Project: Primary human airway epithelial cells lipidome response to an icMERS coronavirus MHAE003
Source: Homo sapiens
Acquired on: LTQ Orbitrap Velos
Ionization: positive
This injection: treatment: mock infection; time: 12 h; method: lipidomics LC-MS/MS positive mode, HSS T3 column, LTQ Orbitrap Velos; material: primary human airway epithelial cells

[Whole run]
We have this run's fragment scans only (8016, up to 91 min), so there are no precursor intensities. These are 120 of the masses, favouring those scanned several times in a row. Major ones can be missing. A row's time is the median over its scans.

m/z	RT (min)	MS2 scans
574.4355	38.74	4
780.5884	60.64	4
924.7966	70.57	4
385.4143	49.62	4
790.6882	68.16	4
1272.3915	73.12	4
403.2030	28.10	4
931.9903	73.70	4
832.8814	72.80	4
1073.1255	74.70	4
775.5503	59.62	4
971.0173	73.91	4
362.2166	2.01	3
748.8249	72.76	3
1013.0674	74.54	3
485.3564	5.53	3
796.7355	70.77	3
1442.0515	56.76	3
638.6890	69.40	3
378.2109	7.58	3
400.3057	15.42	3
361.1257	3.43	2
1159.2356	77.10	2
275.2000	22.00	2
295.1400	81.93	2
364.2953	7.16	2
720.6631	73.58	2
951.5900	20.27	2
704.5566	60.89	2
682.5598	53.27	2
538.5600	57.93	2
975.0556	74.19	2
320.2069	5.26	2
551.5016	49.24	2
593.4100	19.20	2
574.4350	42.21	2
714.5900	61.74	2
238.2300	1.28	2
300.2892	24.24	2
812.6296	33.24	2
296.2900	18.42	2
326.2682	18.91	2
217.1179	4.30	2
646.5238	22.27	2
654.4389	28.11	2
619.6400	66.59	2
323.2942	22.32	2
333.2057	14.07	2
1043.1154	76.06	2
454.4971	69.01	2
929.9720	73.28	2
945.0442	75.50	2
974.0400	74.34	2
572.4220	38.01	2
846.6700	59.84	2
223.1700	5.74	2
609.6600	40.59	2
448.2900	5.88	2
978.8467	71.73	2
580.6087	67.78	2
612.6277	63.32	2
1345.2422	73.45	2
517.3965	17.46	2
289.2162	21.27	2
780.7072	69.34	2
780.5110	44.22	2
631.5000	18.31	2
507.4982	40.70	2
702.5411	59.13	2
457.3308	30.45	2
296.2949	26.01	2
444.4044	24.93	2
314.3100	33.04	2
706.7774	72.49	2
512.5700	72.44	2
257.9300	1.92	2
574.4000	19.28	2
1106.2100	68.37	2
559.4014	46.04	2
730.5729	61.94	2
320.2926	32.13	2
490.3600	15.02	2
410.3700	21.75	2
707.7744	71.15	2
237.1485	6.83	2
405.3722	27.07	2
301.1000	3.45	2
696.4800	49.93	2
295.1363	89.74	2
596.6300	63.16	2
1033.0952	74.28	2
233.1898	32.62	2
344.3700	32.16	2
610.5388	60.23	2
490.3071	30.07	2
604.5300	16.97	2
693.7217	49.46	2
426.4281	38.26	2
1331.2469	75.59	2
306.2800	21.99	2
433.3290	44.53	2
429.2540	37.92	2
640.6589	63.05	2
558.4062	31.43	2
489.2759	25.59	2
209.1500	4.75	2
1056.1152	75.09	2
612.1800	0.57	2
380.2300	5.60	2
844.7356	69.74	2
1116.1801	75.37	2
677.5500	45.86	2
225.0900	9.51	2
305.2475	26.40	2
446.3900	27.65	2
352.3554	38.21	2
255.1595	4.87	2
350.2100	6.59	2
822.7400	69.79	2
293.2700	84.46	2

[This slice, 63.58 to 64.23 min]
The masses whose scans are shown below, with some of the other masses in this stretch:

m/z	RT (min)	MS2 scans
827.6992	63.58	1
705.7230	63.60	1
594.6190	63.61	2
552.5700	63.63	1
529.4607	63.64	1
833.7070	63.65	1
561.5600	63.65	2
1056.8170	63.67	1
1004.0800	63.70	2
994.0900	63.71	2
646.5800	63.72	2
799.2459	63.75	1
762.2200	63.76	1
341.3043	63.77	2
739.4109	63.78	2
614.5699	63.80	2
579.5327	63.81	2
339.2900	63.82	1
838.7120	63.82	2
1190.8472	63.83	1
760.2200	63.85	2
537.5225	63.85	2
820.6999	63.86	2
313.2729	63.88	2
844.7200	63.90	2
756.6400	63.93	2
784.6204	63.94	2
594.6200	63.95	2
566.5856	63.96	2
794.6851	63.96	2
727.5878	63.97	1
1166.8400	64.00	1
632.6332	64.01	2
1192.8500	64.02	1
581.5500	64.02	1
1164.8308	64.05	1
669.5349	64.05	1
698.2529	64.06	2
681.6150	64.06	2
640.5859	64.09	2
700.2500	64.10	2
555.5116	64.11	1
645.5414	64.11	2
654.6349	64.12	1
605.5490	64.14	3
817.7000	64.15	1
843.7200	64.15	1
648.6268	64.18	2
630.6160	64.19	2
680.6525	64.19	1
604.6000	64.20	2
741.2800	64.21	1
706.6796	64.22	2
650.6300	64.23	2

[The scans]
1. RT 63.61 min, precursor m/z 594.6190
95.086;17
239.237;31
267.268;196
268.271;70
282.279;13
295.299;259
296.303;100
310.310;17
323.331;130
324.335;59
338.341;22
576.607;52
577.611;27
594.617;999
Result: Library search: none. Ranked ion formulas (unconfirmed): C39H80NO2+, score 0.82. Top candidate: [M+H]+ of C39H79NO2. Under C39H80NO2+: fragment formulas: 576.607 C39H78NO+, 338.341 C22H44NO+, 323.331 C22H43O+, 310.310 C20H40NO+, 295.299 C20H39O+, 282.279 C18H36NO+, 267.268 C18H35O+, 239.237 C16H31O+, 95.086 C7H11+.

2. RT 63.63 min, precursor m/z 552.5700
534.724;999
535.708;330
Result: The ion is C36H74NO2+. A better scan would help confirm this.

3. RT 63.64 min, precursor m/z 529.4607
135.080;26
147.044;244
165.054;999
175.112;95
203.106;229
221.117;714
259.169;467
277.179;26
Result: [M+H]+ of C35H60O3; a weak lead is CCCCCCCCCCCCCCCCCCOC(=O)C=Cc1cc(C(C)(C)C)c(O)c(C(C)(C)C)c1 or something close to it. Likely class: Fatty Acyls.
Fragment ions: 147.044 C9H7O2+ | 165.054 C9H9O3+ | 175.112 C12H15O+ | 203.106 C13H15O2+ | 221.117 C13H17O3+ | 259.169 C17H23O2+

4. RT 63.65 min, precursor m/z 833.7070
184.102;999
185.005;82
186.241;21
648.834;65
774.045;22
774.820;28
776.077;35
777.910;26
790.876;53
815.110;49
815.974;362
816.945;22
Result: Tentative composition C47H98N2O7P+. A better scan would help confirm this.

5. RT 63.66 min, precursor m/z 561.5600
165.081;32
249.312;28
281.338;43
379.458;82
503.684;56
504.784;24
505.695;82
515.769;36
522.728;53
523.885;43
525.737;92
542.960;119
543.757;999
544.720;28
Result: Tentative composition C38H73O2+. A better scan would help confirm this.

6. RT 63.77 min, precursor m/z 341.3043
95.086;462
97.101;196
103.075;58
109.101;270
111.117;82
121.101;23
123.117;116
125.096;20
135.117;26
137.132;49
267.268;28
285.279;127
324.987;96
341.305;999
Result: Probably MG 18:0, C21H42O4, as [M+H-H2O]+.
Fragment ions: 95.086 C7H11+ | 97.101 C7H13+ | 103.075 C5H11O2+ | 109.101 C8H13+ | 111.117 C8H15+ | 121.101 C9H13+ | 123.117 C9H15+ | 125.096 C8H13O+ | 135.117 C10H15+ | 137.132 C10H17+ | 267.268 C18H35O+ (loss of C3H6O2) | 285.279 C18H37O2+ (loss of C3H4O) | 341.305 C21H41O3+ precursor

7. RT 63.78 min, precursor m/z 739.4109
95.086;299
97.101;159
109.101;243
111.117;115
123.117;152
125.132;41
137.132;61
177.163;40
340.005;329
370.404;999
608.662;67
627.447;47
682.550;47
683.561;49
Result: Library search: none. Formula: undetermined. Fragments with one fitting formula: 123.117 C9H15+, 111.117 C8H15+, 109.101 C8H13+, 97.101 C7H13+, 95.086 C7H11+.

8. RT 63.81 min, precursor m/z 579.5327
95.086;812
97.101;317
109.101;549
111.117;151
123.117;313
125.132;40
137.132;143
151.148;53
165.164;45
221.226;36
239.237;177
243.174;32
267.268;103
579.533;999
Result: Tentative composition C37H71O4+.
Fragment ions: 95.086 C7H11+ | 97.101 C7H13+ | 109.101 C8H13+ | 111.117 C8H15+ | 123.117 C9H15+ | 125.132 C9H17+ | 137.132 C10H17+ | 151.148 C11H19+ | 165.164 C12H21+ | 221.226 C16H29+ | 239.237 C16H31O+ | 267.268 C18H35O+ | 579.533 C37H71O4+ precursor

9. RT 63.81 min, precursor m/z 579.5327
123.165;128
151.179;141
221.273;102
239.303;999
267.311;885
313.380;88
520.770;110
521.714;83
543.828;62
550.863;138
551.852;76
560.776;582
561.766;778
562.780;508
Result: The ion is C37H71O4+. A better scan would help confirm this.

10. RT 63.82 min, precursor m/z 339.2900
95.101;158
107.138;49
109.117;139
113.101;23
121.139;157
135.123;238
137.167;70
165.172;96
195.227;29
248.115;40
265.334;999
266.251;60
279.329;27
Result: The ion is C21H39O3+. A better scan would help confirm this. Some main peaks are unassigned, so the spectrum may be mixed.

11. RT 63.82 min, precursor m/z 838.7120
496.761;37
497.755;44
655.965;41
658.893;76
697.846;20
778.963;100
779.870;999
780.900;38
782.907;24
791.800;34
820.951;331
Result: Tentative composition C50H96NO8+. Another ion of the same compound would help confirm this. Some main peaks are unassigned, so the spectrum may be mixed.

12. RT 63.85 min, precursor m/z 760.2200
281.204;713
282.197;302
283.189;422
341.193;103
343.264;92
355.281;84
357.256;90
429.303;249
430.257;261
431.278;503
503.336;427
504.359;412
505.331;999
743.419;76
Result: Reads as siloxane background ion. A better scan would help confirm this.

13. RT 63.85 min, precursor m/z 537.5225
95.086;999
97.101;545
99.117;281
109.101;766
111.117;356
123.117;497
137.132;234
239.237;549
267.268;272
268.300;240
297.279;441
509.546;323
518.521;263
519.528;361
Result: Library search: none. Ranked ion formulas (unconfirmed): C35H69O3+, score 0.30. Fragments with one fitting formula: 137.132 C10H17+, 123.117 C9H15+, 111.117 C8H15+, 109.101 C8H13+, 99.117 C7H15+, 97.101 C7H13+, 95.086 C7H11+.

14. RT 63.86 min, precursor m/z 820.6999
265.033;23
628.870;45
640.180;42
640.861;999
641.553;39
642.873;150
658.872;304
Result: The ion is C50H94NO7+. A better scan would help confirm this. Some main peaks are unassigned, so the spectrum may be mixed.

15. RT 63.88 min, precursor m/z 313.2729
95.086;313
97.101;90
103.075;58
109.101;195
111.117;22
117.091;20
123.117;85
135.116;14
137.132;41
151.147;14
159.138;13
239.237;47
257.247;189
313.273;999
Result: Probably MG 16:0, C19H38O4, as [M+H-H2O]+.
Fragment ions: 95.086 C7H11+ | 97.101 C7H13+ | 103.075 C5H11O2+ | 109.101 C8H13+ | 111.117 C8H15+ | 117.091 C6H13O2+ | 123.117 C9H15+ | 135.116 C10H15+ | 137.132 C10H17+ | 151.147 C11H19+ | 159.138 C9H19O2+ | 239.237 C16H31O+ (loss of C3H6O2) | 257.247 C16H33O2+ (loss of C3H4O) | 313.273 C19H37O3+ precursor

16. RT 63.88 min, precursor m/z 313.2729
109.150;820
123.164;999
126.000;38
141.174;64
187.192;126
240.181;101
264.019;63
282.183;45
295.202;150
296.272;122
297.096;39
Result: The ion is C19H37O3+. A better scan would help confirm this. Some main peaks are unassigned, so the spectrum may be mixed.

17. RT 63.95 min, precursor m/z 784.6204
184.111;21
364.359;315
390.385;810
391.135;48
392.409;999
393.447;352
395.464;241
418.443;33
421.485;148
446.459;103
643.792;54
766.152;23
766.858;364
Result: Tentative composition C45H87NO7P+.

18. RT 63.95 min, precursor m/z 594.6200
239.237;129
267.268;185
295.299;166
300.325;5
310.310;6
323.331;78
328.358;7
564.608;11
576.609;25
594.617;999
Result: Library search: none. Ranked ion formulas (unconfirmed): C39H80NO2+, score 0.86. Top candidate: [M+H]+ of C39H79NO2. Under C39H80NO2+: fragments: 576.609 C39H78NO+, 564.608 C38H78NO+, 323.331 C22H43O+, 295.299 C20H39O+, 267.268 C18H35O+, 239.237 C16H31O+. Neutral losses: H2O to 576.609.

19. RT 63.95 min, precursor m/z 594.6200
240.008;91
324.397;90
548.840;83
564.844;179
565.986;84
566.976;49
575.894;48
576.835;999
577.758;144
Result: Reads as inorganic or metal-containing ion. A better scan would help confirm this.

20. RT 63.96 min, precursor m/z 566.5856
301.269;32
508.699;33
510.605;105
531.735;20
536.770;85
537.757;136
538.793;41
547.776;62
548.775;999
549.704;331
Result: The ion is C37H76NO2+. A better scan would help confirm this.

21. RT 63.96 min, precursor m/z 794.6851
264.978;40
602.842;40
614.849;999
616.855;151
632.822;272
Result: The ion is C48H92NO7+. A better scan would help confirm this. Some main peaks are unassigned, so the spectrum may be mixed.

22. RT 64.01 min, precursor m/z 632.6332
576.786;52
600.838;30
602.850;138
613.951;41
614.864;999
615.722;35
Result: The ion is C42H82NO2+. A better scan would help confirm this. Some main peaks are unassigned, so the spectrum may be mixed.

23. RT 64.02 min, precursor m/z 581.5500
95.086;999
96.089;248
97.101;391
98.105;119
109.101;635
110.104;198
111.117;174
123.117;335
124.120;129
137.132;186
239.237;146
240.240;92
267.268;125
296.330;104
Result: Tentative composition C37H73O4+. A better scan would help confirm this.
Fragment ions: 95.086 C7H11+ | 97.101 C7H13+ | 109.101 C8H13+ | 111.117 C8H15+ | 123.117 C9H15+ | 137.132 C10H17+ | 239.237 C16H31O+ | 267.268 C18H35O+

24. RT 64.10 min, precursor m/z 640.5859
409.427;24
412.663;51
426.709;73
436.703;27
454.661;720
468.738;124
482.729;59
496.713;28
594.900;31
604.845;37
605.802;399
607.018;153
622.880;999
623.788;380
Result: Tentative composition C39H78NO5+. Some main peaks are unassigned, so the spectrum may be mixed.

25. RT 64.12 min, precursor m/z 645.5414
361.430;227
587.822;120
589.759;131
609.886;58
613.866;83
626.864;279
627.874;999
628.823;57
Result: The ion is C39H74NaO5+. A better scan would help confirm this.

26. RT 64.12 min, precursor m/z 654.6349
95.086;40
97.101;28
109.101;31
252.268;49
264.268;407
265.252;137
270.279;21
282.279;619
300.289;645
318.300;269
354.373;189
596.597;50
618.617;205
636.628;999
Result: Probably Cer 41:0;O3, C41H83NO4, as [M+H]+.
Fragment ions: 95.086 C7H11+ | 252.268 C17H34N+ | 264.268 C18H34N+ | 265.252 C18H33O+ | 282.279 C18H36NO+ | 300.289 C18H38NO2+ | 318.300 C18H40NO3+ | 354.373 C23H48NO+ | 596.597 C38H78NO3+ (loss of C3H6O) | 618.617 C41H80NO2+ (loss of 2 H2O) | 636.628 C41H82NO3+ (loss of H2O)

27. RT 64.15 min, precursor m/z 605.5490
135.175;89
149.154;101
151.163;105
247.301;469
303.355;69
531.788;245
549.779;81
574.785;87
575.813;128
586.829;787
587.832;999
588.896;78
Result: The ion is C39H73O4+. A better scan would help confirm this.

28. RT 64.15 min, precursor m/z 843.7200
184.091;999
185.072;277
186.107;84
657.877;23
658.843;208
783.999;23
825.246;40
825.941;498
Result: Tentative composition C49H98N2O6P+. What was isolated is the M+2 isotope of that ion.

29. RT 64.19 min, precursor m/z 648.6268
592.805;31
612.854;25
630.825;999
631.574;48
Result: The ion is C42H82NO3+. A better scan would help confirm this. Some main peaks are unassigned, so the spectrum may be mixed.

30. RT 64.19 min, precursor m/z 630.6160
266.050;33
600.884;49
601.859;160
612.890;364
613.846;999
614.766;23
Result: The ion is C42H80NO2+. A better scan would help confirm this. Some main peaks are unassigned, so the spectrum may be mixed.

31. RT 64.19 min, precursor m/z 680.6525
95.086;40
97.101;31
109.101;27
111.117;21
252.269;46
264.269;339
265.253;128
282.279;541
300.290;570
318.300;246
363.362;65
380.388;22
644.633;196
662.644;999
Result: Tentatively the lipid Cer 43:1;O3 (C43H85NO4, [M+H]+).
Fragment ions: 252.269 C17H34N+ | 264.269 C18H34N+ | 265.253 C18H33O+ | 282.279 C18H36NO+ | 300.290 C18H38NO2+ | 318.300 C18H40NO3+ | 363.362 C25H47O+ | 644.633 C43H82NO2+ (loss of 2 H2O) | 662.644 C43H84NO3+ (loss of H2O)

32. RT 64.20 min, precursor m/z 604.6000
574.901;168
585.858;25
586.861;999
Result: The ion is C40H78NO2+. A better scan would help confirm this. Some main peaks are unassigned, so the spectrum may be mixed.

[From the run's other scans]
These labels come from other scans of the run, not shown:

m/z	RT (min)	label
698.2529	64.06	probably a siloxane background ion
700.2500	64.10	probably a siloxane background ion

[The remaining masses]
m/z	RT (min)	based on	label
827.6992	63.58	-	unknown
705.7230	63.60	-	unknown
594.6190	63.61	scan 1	unknown
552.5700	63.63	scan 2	probably C36H74NO2+
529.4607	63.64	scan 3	tentatively CCCCCCCCCCCCCCCCCCOC(=O)C=Cc1cc(C(C)(C)C)c(O)c(C(C)(C)C)c1 or an isomer, C35H60O3 [M+H]+, usually a lab contaminant
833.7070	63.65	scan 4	tentatively C47H98N2O7P+
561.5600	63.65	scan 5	tentatively C38H73O2+
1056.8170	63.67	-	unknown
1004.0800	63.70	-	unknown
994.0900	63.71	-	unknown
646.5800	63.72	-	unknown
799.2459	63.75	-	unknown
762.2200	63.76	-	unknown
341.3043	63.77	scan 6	likely MG 18:0, C21H42O4 [M+H-H2O]+
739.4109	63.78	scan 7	unknown
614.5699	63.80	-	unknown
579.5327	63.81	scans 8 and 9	tentatively C37H71O4+
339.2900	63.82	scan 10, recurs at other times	probably C21H39O3+ (the spectrum may be mixed) (perhaps background, or a peak's tail)
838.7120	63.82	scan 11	tentatively C50H96NO8+ (the spectrum may be mixed)
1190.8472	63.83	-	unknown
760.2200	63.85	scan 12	probably a siloxane background ion
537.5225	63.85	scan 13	unknown
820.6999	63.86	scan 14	probably C50H94NO7+ (the spectrum may be mixed)
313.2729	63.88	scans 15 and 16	likely MG 16:0, C19H38O4 [M+H-H2O]+
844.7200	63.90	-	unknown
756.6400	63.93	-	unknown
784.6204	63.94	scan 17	tentatively C45H87NO7P+
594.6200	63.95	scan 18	unknown
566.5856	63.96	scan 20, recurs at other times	probably C37H76NO2+ (perhaps background, or a peak's tail)
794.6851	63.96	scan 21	probably C48H92NO7+ (the spectrum may be mixed)
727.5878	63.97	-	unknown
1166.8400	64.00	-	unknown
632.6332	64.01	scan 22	probably C42H82NO2+ (the spectrum may be mixed)
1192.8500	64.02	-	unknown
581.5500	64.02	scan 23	tentatively C37H73O4+
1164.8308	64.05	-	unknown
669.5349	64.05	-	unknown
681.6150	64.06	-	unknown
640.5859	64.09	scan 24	tentatively C39H78NO5+ (the spectrum may be mixed)
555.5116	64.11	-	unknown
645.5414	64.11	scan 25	probably C39H74NaO5+
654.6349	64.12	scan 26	likely Cer 41:0;O3, C41H83NO4 [M+H]+
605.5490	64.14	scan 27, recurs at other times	probably C39H73O4+ (perhaps background, or a peak's tail)
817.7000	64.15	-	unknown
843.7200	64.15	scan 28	perhaps an isotope peak of C49H98N2O6P+
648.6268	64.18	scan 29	probably C42H82NO3+ (the spectrum may be mixed)
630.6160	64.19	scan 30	probably C42H80NO2+ (the spectrum may be mixed)
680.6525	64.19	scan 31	tentatively Cer 43:1;O3, C43H85NO4 [M+H]+
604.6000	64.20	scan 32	probably C40H78NO2+ (the spectrum may be mixed)
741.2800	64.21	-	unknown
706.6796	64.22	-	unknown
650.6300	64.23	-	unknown